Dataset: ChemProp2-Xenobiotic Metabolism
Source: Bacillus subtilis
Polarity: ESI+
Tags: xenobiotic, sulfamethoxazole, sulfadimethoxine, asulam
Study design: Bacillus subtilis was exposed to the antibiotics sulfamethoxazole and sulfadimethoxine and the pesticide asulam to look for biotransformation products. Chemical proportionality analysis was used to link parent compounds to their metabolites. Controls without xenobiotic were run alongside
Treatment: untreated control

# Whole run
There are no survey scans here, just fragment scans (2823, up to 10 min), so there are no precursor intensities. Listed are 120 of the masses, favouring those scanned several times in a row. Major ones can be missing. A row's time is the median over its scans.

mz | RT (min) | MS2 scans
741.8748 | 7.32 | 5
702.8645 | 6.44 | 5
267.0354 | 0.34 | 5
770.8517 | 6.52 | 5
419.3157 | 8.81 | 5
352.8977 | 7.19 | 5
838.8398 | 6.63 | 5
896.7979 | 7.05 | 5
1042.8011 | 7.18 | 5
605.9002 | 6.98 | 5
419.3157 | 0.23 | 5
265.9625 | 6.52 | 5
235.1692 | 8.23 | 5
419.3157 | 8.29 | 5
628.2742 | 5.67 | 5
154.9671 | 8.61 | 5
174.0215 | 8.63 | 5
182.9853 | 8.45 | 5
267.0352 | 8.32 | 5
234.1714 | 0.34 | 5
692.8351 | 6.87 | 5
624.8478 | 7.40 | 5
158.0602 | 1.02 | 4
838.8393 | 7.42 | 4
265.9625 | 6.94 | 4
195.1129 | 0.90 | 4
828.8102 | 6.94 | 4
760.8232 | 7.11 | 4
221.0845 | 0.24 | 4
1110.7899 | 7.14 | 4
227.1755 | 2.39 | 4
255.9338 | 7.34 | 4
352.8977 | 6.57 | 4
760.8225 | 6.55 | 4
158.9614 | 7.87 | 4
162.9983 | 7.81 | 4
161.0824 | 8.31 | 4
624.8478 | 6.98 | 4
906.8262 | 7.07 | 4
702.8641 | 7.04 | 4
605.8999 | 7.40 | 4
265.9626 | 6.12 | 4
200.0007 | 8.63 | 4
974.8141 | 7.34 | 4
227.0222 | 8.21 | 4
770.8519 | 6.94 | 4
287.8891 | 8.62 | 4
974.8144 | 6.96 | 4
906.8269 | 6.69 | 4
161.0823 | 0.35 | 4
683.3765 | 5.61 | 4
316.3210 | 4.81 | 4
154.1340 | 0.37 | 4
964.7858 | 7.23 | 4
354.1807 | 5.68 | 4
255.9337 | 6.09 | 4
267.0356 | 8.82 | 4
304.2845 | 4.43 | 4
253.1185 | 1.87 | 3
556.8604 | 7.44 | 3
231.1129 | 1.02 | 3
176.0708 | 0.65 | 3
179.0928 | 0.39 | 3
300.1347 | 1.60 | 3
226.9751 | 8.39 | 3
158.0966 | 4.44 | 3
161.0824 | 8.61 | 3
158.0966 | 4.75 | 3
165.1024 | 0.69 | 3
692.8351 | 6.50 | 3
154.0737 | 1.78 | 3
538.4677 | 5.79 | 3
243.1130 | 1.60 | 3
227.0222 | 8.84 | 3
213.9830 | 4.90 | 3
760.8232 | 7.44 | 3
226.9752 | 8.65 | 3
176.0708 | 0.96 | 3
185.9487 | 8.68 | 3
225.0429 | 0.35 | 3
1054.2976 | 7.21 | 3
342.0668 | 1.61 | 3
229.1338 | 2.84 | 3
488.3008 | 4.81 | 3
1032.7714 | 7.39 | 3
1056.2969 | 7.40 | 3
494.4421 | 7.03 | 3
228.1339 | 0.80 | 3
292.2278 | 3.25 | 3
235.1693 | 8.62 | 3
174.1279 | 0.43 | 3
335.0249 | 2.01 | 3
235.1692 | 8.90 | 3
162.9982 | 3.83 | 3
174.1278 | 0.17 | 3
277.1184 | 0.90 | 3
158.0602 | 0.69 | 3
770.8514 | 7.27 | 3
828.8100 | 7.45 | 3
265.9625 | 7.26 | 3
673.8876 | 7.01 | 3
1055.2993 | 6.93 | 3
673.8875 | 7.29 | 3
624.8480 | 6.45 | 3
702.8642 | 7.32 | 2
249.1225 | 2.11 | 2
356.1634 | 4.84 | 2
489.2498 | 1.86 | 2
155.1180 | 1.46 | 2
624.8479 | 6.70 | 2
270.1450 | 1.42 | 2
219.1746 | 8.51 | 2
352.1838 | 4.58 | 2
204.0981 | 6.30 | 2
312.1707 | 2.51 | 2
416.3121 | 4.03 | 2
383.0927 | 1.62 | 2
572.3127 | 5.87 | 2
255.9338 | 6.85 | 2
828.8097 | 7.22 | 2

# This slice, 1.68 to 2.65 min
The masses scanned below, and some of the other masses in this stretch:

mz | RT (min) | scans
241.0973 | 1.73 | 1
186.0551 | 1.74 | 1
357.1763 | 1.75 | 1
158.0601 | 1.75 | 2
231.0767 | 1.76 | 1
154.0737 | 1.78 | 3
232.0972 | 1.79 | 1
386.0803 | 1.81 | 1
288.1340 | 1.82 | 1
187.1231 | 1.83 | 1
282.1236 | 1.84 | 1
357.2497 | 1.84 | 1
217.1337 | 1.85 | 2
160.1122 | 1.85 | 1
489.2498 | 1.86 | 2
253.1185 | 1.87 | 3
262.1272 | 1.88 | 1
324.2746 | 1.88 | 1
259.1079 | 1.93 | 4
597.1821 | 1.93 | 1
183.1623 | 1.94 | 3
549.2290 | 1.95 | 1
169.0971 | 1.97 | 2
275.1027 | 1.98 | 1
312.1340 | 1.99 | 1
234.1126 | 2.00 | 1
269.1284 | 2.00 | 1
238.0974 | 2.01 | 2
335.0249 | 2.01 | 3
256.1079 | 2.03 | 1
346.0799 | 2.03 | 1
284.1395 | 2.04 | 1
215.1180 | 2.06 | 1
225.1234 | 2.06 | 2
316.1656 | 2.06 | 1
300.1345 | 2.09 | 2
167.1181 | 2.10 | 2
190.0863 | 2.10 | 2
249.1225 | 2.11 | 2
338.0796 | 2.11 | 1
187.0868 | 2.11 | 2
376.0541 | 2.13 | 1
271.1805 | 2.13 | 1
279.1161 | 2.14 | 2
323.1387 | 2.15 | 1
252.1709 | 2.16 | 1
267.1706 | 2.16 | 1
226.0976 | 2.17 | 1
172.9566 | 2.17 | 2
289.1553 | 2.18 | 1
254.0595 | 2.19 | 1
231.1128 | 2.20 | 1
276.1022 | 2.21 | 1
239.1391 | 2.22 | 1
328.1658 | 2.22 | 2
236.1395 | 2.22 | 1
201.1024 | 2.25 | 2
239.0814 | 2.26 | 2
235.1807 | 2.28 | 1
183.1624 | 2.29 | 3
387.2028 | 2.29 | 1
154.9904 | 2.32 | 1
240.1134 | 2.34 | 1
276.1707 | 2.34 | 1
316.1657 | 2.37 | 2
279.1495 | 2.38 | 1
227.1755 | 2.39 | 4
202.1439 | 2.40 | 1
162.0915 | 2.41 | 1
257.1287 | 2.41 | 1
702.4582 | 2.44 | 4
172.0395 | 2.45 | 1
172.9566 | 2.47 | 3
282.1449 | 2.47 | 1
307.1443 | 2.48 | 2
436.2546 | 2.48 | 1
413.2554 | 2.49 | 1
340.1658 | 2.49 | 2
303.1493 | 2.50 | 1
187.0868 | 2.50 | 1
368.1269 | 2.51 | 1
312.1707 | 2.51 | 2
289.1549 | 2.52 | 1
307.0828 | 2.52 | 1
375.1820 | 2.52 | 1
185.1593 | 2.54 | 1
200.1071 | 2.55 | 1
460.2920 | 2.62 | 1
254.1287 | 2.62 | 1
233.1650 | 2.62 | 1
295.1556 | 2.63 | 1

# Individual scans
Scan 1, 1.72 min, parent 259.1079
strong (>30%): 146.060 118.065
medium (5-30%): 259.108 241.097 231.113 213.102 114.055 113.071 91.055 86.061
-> The ion is C14H15N2O3+.
Peak formulas, by exact mass:
- 259.108 C14H15N2O3+ precursor
- 241.097 C14H13N2O2+
- 231.113 C13H15N2O2+
- 213.102 C13H13N2O+
- 146.060 C9H8NO+
- 118.065 C8H8N+
- 114.055 C5H8NO2+
- 113.071 C5H9N2O+
- 91.055 C7H7+
- 86.061 C4H8NO+

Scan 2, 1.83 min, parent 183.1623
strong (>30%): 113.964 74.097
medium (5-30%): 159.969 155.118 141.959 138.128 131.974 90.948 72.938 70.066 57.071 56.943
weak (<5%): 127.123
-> By mass alone: 138.128 C9H16N+.

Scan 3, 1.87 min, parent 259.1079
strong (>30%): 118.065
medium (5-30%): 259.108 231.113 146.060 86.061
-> C14H15N2O3+; most likely C14H14N2O3 as [M+H]+. No structure assigned.
Peak formulas, by exact mass:
- 259.108 C14H15N2O3+ precursor
- 231.113 C13H15N2O2+
- 146.060 C9H8NO+
- 118.065 C8H8N+
- 86.061 C4H8NO+
Candidates for C14H14N2O3 [M+H]+, with the chance of each:
- O=C1C(=Cc2ccccc2)NC(=O)C2(O)CCCN12 44%
- none of these 56%

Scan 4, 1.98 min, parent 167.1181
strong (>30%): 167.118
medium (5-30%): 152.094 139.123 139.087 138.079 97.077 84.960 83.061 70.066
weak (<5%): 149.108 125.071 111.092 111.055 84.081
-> [M+H]+ of C9H14N2O; best candidate, uncertain: CCC(C)c1nccnc1OC. Likely class: Diazines.
Peak formulas, by exact mass:
- 167.118 C9H15N2O+ precursor
- 152.094 C8H12N2O+•
- 149.108 C9H13N2+
- 139.123 C8H15N2+
- 139.087 C7H11N2O+
- 138.079 C7H10N2O+•
- 125.071 C6H9N2O+
- 111.092 C6H11N2+
- 111.055 C5H7N2O+
- 97.077 C5H9N2+
- 84.081 C5H10N+
- 83.061 C4H7N2+
- 70.066 C4H8N+
Candidates for C9H14N2O [M+H]+, with the chance of each:
- CCC(C)c1nccnc1OC 69%
- none of these 31%

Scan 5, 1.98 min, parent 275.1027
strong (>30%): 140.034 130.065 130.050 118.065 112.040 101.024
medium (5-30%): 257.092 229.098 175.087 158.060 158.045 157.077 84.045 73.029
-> C14H15N2O4+; most likely C14H14N2O4 as [M+H]+. No structure assigned. Likely class: Indoles and derivatives.
Peak formulas, by exact mass:
- 257.092 C14H13N2O3+
- 229.098 C13H13N2O2+
- 175.087 C10H11N2O+
- 158.060 C10H8NO+
- 158.045 C6H8NO4+
- 157.077 C10H9N2+
- 140.034 C6H6NO3+
- 130.065 C9H8N+
- 130.050 C5H8NO3+
- 118.065 C8H8N+
- 112.040 C5H6NO2+
- 101.024 C4H5O3+
- 84.045 C4H6NO+
- 73.029 C3H5O2+
Candidates for C14H14N2O4 [M+H]+, with the chance of each:
- O=C(O)CCC(=O)NCC(=O)c1c[nH]c2ccccc12 (in silico) 22%
- none of these 78%

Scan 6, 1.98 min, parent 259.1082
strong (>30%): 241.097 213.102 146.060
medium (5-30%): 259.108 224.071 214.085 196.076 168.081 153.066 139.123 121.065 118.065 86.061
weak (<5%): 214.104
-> The ion is C14H15N2O3+.
Peak formulas, by exact mass:
- 259.108 C14H15N2O3+ precursor
- 241.097 C14H13N2O2+
- 224.071 C14H10NO2+
- 213.102 C13H13N2O+
- 196.076 C13H10NO+
- 168.081 C12H10N+
- 153.066 C7H9N2O2+
- 146.060 C9H8NO+
- 121.065 C8H9O+
- 118.065 C8H8N+
- 86.061 C4H8NO+
Candidates for C14H14N2O3 [M+H]+, with the chance of each:
- O=C1C(=Cc2ccccc2)NC(=O)C2(O)CCCN12 6%
- O=C1CCCN1C(=O)Cc1c[nH]c2ccc(O)cc12 (in silico) 5%
- none of these 89%

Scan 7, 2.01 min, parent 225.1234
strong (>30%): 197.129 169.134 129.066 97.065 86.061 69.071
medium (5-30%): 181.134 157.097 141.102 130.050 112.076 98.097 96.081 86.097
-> The ion is C11H17N2O3+.
Peak formulas, by exact mass:
- 197.129 C10H17N2O2+
- 181.134 C10H17N2O+
- 169.134 C9H17N2O+
- 157.097 C7H13N2O2+
- 141.102 C7H13N2O+
- 130.050 C5H8NO3+
- 129.066 C5H9N2O2+
- 112.076 C6H10NO+
- 98.097 C6H12N+
- 97.065 C6H9O+
- 96.081 C6H10N+
- 86.097 C5H12N+
- 86.061 C4H8NO+
- 69.071 C5H9+

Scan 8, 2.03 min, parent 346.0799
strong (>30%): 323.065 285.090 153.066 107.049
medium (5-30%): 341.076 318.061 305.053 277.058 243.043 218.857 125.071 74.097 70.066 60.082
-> By mass alone: 153.066 C7H9N2O2+, 125.071 C6H9N2O+, 107.049 C7H7O+.

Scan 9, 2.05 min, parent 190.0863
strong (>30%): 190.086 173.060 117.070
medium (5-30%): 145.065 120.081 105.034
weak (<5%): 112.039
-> The ion is C11H12NO2+.
Peak formulas, by exact mass:
- 190.086 C11H12NO2+ precursor
- 173.060 C11H9O2+
- 145.065 C10H9O+
- 120.081 C8H10N+
- 117.070 C9H9+
- 112.039 C5H6NO2+
- 105.034 C7H5O+

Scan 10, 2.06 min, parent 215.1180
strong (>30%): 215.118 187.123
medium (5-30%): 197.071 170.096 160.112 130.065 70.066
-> The ion is C13H15N2O+.
Peak formulas, by exact mass:
- 215.118 C13H15N2O+ precursor
- 187.123 C12H15N2+
- 170.096 C12H12N+
- 160.112 C11H14N+
- 130.065 C9H8N+
- 70.066 C4H8N+

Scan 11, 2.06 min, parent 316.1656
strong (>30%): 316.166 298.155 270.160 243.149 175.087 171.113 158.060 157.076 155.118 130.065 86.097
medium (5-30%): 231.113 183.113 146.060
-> C17H21N3O3, [M+H]+, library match (level 2). SMILES CC(C)CC1NC(=O)C2CC3(O)c4ccccc4NC3N2C1=O Stereochemistry is not determined. Belongs to Indoles and derivatives.
Peak formulas, by exact mass:
- 316.166 C17H22N3O3+ precursor
- 298.155 C17H20N3O2+
- 270.160 C16H20N3O+
- 243.149 C15H19N2O+
- 183.113 C9H15N2O2+
- 175.087 C10H11N2O+
- 171.113 C8H15N2O2+
- 158.060 C10H8NO+
- 157.076 C10H9N2+
- 155.118 C8H15N2O+
- 146.060 C9H8NO+
- 130.065 C9H8N+
- 86.097 C5H12N+

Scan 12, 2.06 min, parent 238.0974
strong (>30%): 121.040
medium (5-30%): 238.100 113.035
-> C14H12N3O+; most likely C14H11N3O as [M+H]+. No structure assigned.
Peak formulas, by exact mass:
- 238.100 C14H12N3O+ precursor
- 121.040 C6H5N2O+

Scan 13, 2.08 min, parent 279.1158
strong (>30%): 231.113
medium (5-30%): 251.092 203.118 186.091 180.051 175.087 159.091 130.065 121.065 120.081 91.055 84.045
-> C14H19N2O2S+; most likely C14H18N2O2S as [M+H]+. No structure assigned. Likely class: Carboxylic acids and derivatives.
Peak formulas, by exact mass:
- 231.113 C13H15N2O2+
- 203.118 C12H15N2O+
- 186.091 C12H12NO+
- 175.087 C10H11N2O+
- 159.091 C10H11N2+
- 130.065 C9H8N+
- 121.065 C8H9O+
- 120.081 C8H10N+
- 91.055 C7H7+
- 84.045 C4H6NO+
Candidates for C14H18N2O2S [M+H]+, with the chance of each:
- 3-benzyl-6-(2-methylsulfanylethyl)piperazine-2,5-dione, CSCCC1NC(=O)C(Cc2ccccc2)NC1=O (in silico) 21%
- none of these 79%

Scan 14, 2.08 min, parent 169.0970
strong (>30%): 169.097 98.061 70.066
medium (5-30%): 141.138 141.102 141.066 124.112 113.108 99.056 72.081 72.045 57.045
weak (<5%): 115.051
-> [M+H]+ of C8H12N2O2; best candidate, uncertain: Cyclo(-Ala-Pro), CC1N=C(O)C2CCCN2C1=O.
Peak formulas, by exact mass:
- 169.097 C8H13N2O2+ precursor
- 141.102 C7H13N2O+
- 141.066 C6H9N2O2+
- 115.051 C4H7N2O2+
- 113.108 C6H13N2+
- 99.056 C4H7N2O+
- 98.061 C5H8NO+
- 72.081 C4H10N+
- 72.045 C3H6NO+
- 70.066 C4H8N+
- 57.045 C2H5N2+
Candidates for C8H12N2O2 [M+H]+, with the chance of each:
- Cyclo(-Ala-Pro), CC1N=C(O)C2CCCN2C1=O 64%
- 3-methyl-6-propan-2-ylidenepiperazine-2,5-dione, CC(C)=C1NC(=O)C(C)NC1=O 3%
- none of these 33%

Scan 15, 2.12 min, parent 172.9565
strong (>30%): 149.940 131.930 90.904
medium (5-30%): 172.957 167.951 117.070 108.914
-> Likely inorganic or metal-containing ion.

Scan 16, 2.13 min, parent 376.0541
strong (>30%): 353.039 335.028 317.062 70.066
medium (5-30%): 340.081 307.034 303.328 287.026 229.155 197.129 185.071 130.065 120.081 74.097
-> By mass alone: 130.065 C9H8N+, 120.081 C8H10N+. Often a marker: 130.065 (indole methylene); isomers are possible.

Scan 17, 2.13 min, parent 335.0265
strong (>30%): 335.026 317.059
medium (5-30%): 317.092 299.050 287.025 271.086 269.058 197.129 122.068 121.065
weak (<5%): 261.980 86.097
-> Losses from the precursor: HCl to 299.050. By mass alone: 121.065 C8H9O+.

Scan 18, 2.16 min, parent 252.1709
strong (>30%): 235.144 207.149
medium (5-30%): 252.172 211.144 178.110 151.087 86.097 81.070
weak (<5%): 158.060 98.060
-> Ion formula probably C13H22N3O2+.
Peak formulas, by exact mass:
- 252.172 C13H22N3O2+ precursor
- 235.144 C13H19N2O2+
- 211.144 C11H19N2O2+
- 207.149 C12H19N2O+
- 151.087 C8H11N2O+
- 98.060 C5H8NO+
- 86.097 C5H12N+
- 81.070 C6H9+

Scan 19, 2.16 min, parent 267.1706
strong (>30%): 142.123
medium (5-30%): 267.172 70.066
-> C14H23N2O3+; most likely C14H22N2O3 as [M+H]+. No structure assigned. Likely class: Carboxylic acids and derivatives.
Peak formulas, by exact mass:
- 267.172 C14H23N2O3+ precursor
- 142.123 C8H16NO+
- 70.066 C4H8N+

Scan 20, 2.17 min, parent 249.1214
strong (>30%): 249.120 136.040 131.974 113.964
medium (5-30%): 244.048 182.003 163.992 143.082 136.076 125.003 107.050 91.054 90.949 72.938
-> The ion is C11H18N2NaO3+. This ion alone may not settle the call. Much of the strong signal is not assigned to this ion.

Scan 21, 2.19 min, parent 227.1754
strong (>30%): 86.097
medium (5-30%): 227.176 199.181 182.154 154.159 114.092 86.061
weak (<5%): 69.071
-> Tentatively Cyclo(L-leucyl-leucyl), CC(C)CC1NC(=O)C(CC(C)C)NC1=O or a related isomer (C12H22N2O2, [M+H]+). Likely class: Carboxylic acids and derivatives.
Peak formulas, by exact mass:
- 227.176 C12H23N2O2+ precursor
- 199.181 C11H23N2O+
- 182.154 C11H20NO+
- 154.159 C10H20N+
- 114.092 C6H12NO+
- 86.097 C5H12N+
- 86.061 C4H8NO+
- 69.071 C5H9+

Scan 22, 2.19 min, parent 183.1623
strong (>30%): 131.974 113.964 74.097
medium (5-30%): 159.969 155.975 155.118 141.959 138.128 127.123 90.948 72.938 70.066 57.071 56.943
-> By mass alone: 138.128 C9H16N+, 127.123 C7H15N2+.

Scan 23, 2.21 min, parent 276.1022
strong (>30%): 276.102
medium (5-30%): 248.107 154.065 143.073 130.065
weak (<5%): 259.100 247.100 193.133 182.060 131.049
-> The ion is C18H14NO2+.
Peak formulas, by exact mass:
- 276.102 C18H14NO2+ precursor
- 248.107 C17H14NO+
- 182.060 C12H8NO+
- 154.065 C11H8N+
- 143.073 C10H9N+•
- 131.049 C9H7O+
- 130.065 C9H8N+

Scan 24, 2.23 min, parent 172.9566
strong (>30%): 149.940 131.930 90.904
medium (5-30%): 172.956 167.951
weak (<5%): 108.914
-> Likely inorganic or metal-containing ion.

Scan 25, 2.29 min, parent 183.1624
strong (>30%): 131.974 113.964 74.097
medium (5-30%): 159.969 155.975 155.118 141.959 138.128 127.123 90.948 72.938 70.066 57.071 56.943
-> By mass alone: 138.128 C9H16N+, 127.123 C7H15N2+.

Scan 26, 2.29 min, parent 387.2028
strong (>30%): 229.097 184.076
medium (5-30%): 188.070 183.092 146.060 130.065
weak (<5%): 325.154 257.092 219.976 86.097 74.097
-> Ranked ion formulas (unconfirmed): C20H27N4O4+, score 0.60. Top candidate: [M+H]+ of C20H26N4O4. If C20H27N4O4+: fragments: 257.092 C14H13N2O3+, 229.097 C13H13N2O2+, 188.070 C11H10NO2+, 184.076 C12H10NO+, 183.092 C12H11N2+, 146.060 C9H8NO+, 130.065 C9H8N+, 86.097 C5H12N+, 74.097 C4H12N+.

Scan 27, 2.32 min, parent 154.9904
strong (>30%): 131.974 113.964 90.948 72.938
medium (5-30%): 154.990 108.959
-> Likely inorganic or metal-containing ion.

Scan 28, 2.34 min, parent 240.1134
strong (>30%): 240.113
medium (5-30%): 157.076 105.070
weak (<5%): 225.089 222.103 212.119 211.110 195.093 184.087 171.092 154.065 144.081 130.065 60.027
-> Ion formula probably C14H14N3O+.
Peak formulas, by exact mass:
- 240.113 C14H14N3O+ precursor
- 222.103 C14H12N3+
- 212.119 C13H14N3+
- 211.110 C13H13N3+•
- 184.087 C11H10N3+
- 171.092 C11H11N2+
- 157.076 C10H9N2+
- 154.065 C11H8N+
- 144.081 C10H10N+
- 130.065 C9H8N+
- 105.070 C8H9+

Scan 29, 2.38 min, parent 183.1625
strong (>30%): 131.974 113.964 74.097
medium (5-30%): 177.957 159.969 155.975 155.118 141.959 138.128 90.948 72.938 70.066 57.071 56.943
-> By mass alone: 138.128 C9H16N+.

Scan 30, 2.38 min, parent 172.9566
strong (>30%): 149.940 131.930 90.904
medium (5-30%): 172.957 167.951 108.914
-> Likely inorganic or metal-containing ion.

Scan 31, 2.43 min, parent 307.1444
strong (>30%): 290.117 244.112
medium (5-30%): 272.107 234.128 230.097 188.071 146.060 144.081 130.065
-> [M+H]+ of C19H18N2O2, probably O=C(O)C1Cc2c([nH]c3ccccc23)C(Cc2ccccc2)N1.
Peak formulas, by exact mass:
- 290.117 C19H16NO2+
- 272.107 C19H14NO+
- 244.112 C18H14N+
- 234.128 C17H16N+
- 230.097 C17H12N+
- 188.071 C11H10NO2+
- 146.060 C9H8NO+
- 144.081 C10H10N+
- 130.065 C9H8N+ indolylmethyl (quinolinium)
Candidates for C19H18N2O2 [M+H]+, with the chance of each:
- O=C(O)C1Cc2c([nH]c3ccccc23)C(Cc2ccccc2)N1 70%
- none of these 30%

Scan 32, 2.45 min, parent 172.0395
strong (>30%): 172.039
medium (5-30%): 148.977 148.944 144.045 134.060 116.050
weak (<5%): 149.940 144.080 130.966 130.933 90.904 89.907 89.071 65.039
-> Ion formula probably C10H6NO2+. The call may need more than this one scan.
Peak formulas, by exact mass:
- 172.039 C10H6NO2+ precursor
- 144.045 C9H6NO+
- 116.050 C8H6N+

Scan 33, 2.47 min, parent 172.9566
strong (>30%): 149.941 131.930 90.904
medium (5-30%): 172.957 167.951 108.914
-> Likely inorganic or metal-containing ion.

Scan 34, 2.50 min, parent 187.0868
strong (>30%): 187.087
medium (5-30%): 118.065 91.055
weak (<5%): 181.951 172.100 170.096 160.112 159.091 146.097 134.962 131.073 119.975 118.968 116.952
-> Ion formula probably C11H11N2O+.
Peak formulas, by exact mass:
- 187.087 C11H11N2O+ precursor
- 159.091 C10H11N2+
- 118.065 C8H8N+
- 91.055 C7H7+
Candidates for C11H10N2O [M+H]+, with the chance of each:
- 4-benzylidene-2-methyl-1H-imidazol-5-one, CC1=NC(=Cc2ccccc2)C(=O)N1 19%
- none of these 81%

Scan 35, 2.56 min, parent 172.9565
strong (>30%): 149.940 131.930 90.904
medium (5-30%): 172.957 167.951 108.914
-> Likely inorganic or metal-containing ion.

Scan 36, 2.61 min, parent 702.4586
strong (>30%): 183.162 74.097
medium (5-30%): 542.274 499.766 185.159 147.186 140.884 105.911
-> By mass alone: 74.097 C4H12N+. Ranked ion formulas (unconfirmed): C40H64NO9+, score 0.36.

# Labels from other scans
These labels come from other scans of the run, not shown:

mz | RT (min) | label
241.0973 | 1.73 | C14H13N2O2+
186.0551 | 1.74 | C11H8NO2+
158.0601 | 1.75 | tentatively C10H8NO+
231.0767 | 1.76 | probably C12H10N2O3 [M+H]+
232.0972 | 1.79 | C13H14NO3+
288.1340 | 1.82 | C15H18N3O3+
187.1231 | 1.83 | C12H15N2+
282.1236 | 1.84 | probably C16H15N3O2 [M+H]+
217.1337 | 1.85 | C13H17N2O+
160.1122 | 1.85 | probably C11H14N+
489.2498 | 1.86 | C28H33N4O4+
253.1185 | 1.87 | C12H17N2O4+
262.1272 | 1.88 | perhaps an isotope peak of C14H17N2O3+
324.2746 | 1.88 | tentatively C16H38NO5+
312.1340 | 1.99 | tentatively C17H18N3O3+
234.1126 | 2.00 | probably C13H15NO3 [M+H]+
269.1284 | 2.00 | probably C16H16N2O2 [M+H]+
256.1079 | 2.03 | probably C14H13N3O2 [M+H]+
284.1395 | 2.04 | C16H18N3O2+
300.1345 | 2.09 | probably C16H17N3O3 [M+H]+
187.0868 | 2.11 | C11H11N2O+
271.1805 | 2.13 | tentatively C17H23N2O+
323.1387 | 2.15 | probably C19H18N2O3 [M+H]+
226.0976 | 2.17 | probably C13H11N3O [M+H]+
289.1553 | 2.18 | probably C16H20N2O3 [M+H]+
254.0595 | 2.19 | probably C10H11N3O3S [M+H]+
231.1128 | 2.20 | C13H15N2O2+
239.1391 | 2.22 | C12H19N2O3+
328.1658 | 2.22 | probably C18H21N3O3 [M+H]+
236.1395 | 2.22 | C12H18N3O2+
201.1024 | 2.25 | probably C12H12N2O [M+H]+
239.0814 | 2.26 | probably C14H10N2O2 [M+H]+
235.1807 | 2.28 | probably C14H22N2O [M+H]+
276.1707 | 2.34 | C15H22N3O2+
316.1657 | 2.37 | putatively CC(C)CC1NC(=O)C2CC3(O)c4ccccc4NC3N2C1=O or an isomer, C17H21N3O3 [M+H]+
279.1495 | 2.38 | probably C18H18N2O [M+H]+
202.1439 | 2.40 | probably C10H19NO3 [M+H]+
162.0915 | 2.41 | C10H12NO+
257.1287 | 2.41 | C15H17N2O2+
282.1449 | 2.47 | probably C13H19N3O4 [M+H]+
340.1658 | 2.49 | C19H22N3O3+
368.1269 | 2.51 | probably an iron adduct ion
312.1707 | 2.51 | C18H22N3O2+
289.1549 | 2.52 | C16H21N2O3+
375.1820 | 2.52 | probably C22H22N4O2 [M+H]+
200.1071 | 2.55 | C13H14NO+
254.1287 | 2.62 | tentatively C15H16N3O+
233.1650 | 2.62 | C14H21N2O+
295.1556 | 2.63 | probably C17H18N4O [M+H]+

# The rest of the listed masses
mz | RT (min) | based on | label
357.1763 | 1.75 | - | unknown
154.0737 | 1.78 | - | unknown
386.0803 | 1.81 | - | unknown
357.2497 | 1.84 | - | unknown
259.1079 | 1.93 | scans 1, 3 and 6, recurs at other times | probably C14H14N2O3 [M+H]+ (perhaps background, or a peak's tail)
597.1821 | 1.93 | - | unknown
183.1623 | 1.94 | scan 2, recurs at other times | unknown (perhaps background, or a peak's tail)
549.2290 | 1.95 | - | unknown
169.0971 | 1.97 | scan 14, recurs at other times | tentatively Cyclo(-Ala-Pro), C8H12N2O2 [M+H]+ (perhaps background, or a peak's tail)
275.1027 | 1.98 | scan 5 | probably C14H14N2O4 [M+H]+
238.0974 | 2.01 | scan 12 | probably C14H11N3O [M+H]+
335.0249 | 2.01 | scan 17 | unknown
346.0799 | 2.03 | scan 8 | unknown
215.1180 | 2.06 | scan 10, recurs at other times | C13H15N2O+ (perhaps background, or a peak's tail)
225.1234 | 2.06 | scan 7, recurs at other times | C11H17N2O3+ (perhaps background, or a peak's tail)
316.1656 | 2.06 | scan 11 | putatively CC(C)CC1NC(=O)C2CC3(O)c4ccccc4NC3N2C1=O or an isomer, C17H21N3O3 [M+H]+
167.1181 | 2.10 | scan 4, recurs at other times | tentatively CCC(C)c1nccnc1OC, C9H14N2O [M+H]+ (perhaps background, or a peak's tail)
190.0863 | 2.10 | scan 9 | C11H12NO2+
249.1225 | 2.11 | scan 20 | probably C11H18N2NaO3+ (the spectrum may be mixed)
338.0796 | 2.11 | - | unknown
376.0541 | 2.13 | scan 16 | unknown
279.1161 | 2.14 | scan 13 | probably C14H18N2O2S [M+H]+
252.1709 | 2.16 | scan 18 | tentatively C13H22N3O2+
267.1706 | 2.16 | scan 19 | probably C14H22N2O3 [M+H]+
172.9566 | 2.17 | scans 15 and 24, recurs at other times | probably an inorganic or metal-containing ion (perhaps background, or a peak's tail)
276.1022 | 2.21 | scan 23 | C18H14NO2+
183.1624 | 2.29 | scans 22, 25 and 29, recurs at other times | unknown (perhaps background, or a peak's tail)
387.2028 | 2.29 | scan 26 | unknown
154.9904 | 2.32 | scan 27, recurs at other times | probably an inorganic or metal-containing ion (perhaps background, or a peak's tail)
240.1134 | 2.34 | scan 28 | tentatively C14H14N3O+
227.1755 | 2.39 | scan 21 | tentatively Cyclo(L-leucyl-leucyl) or an isomer, C12H22N2O2 [M+H]+
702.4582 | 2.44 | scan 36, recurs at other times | unknown (perhaps background, or a peak's tail)
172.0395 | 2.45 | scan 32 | tentatively C10H6NO2+
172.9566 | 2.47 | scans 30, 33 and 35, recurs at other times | probably an inorganic or metal-containing ion (perhaps background, or a peak's tail)
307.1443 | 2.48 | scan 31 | likely O=C(O)C1Cc2c([nH]c3ccccc23)C(Cc2ccccc2)N1, C19H18N2O2 [M+H]+
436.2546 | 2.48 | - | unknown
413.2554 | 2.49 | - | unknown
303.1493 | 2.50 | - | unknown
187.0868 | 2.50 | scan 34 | tentatively C11H11N2O+
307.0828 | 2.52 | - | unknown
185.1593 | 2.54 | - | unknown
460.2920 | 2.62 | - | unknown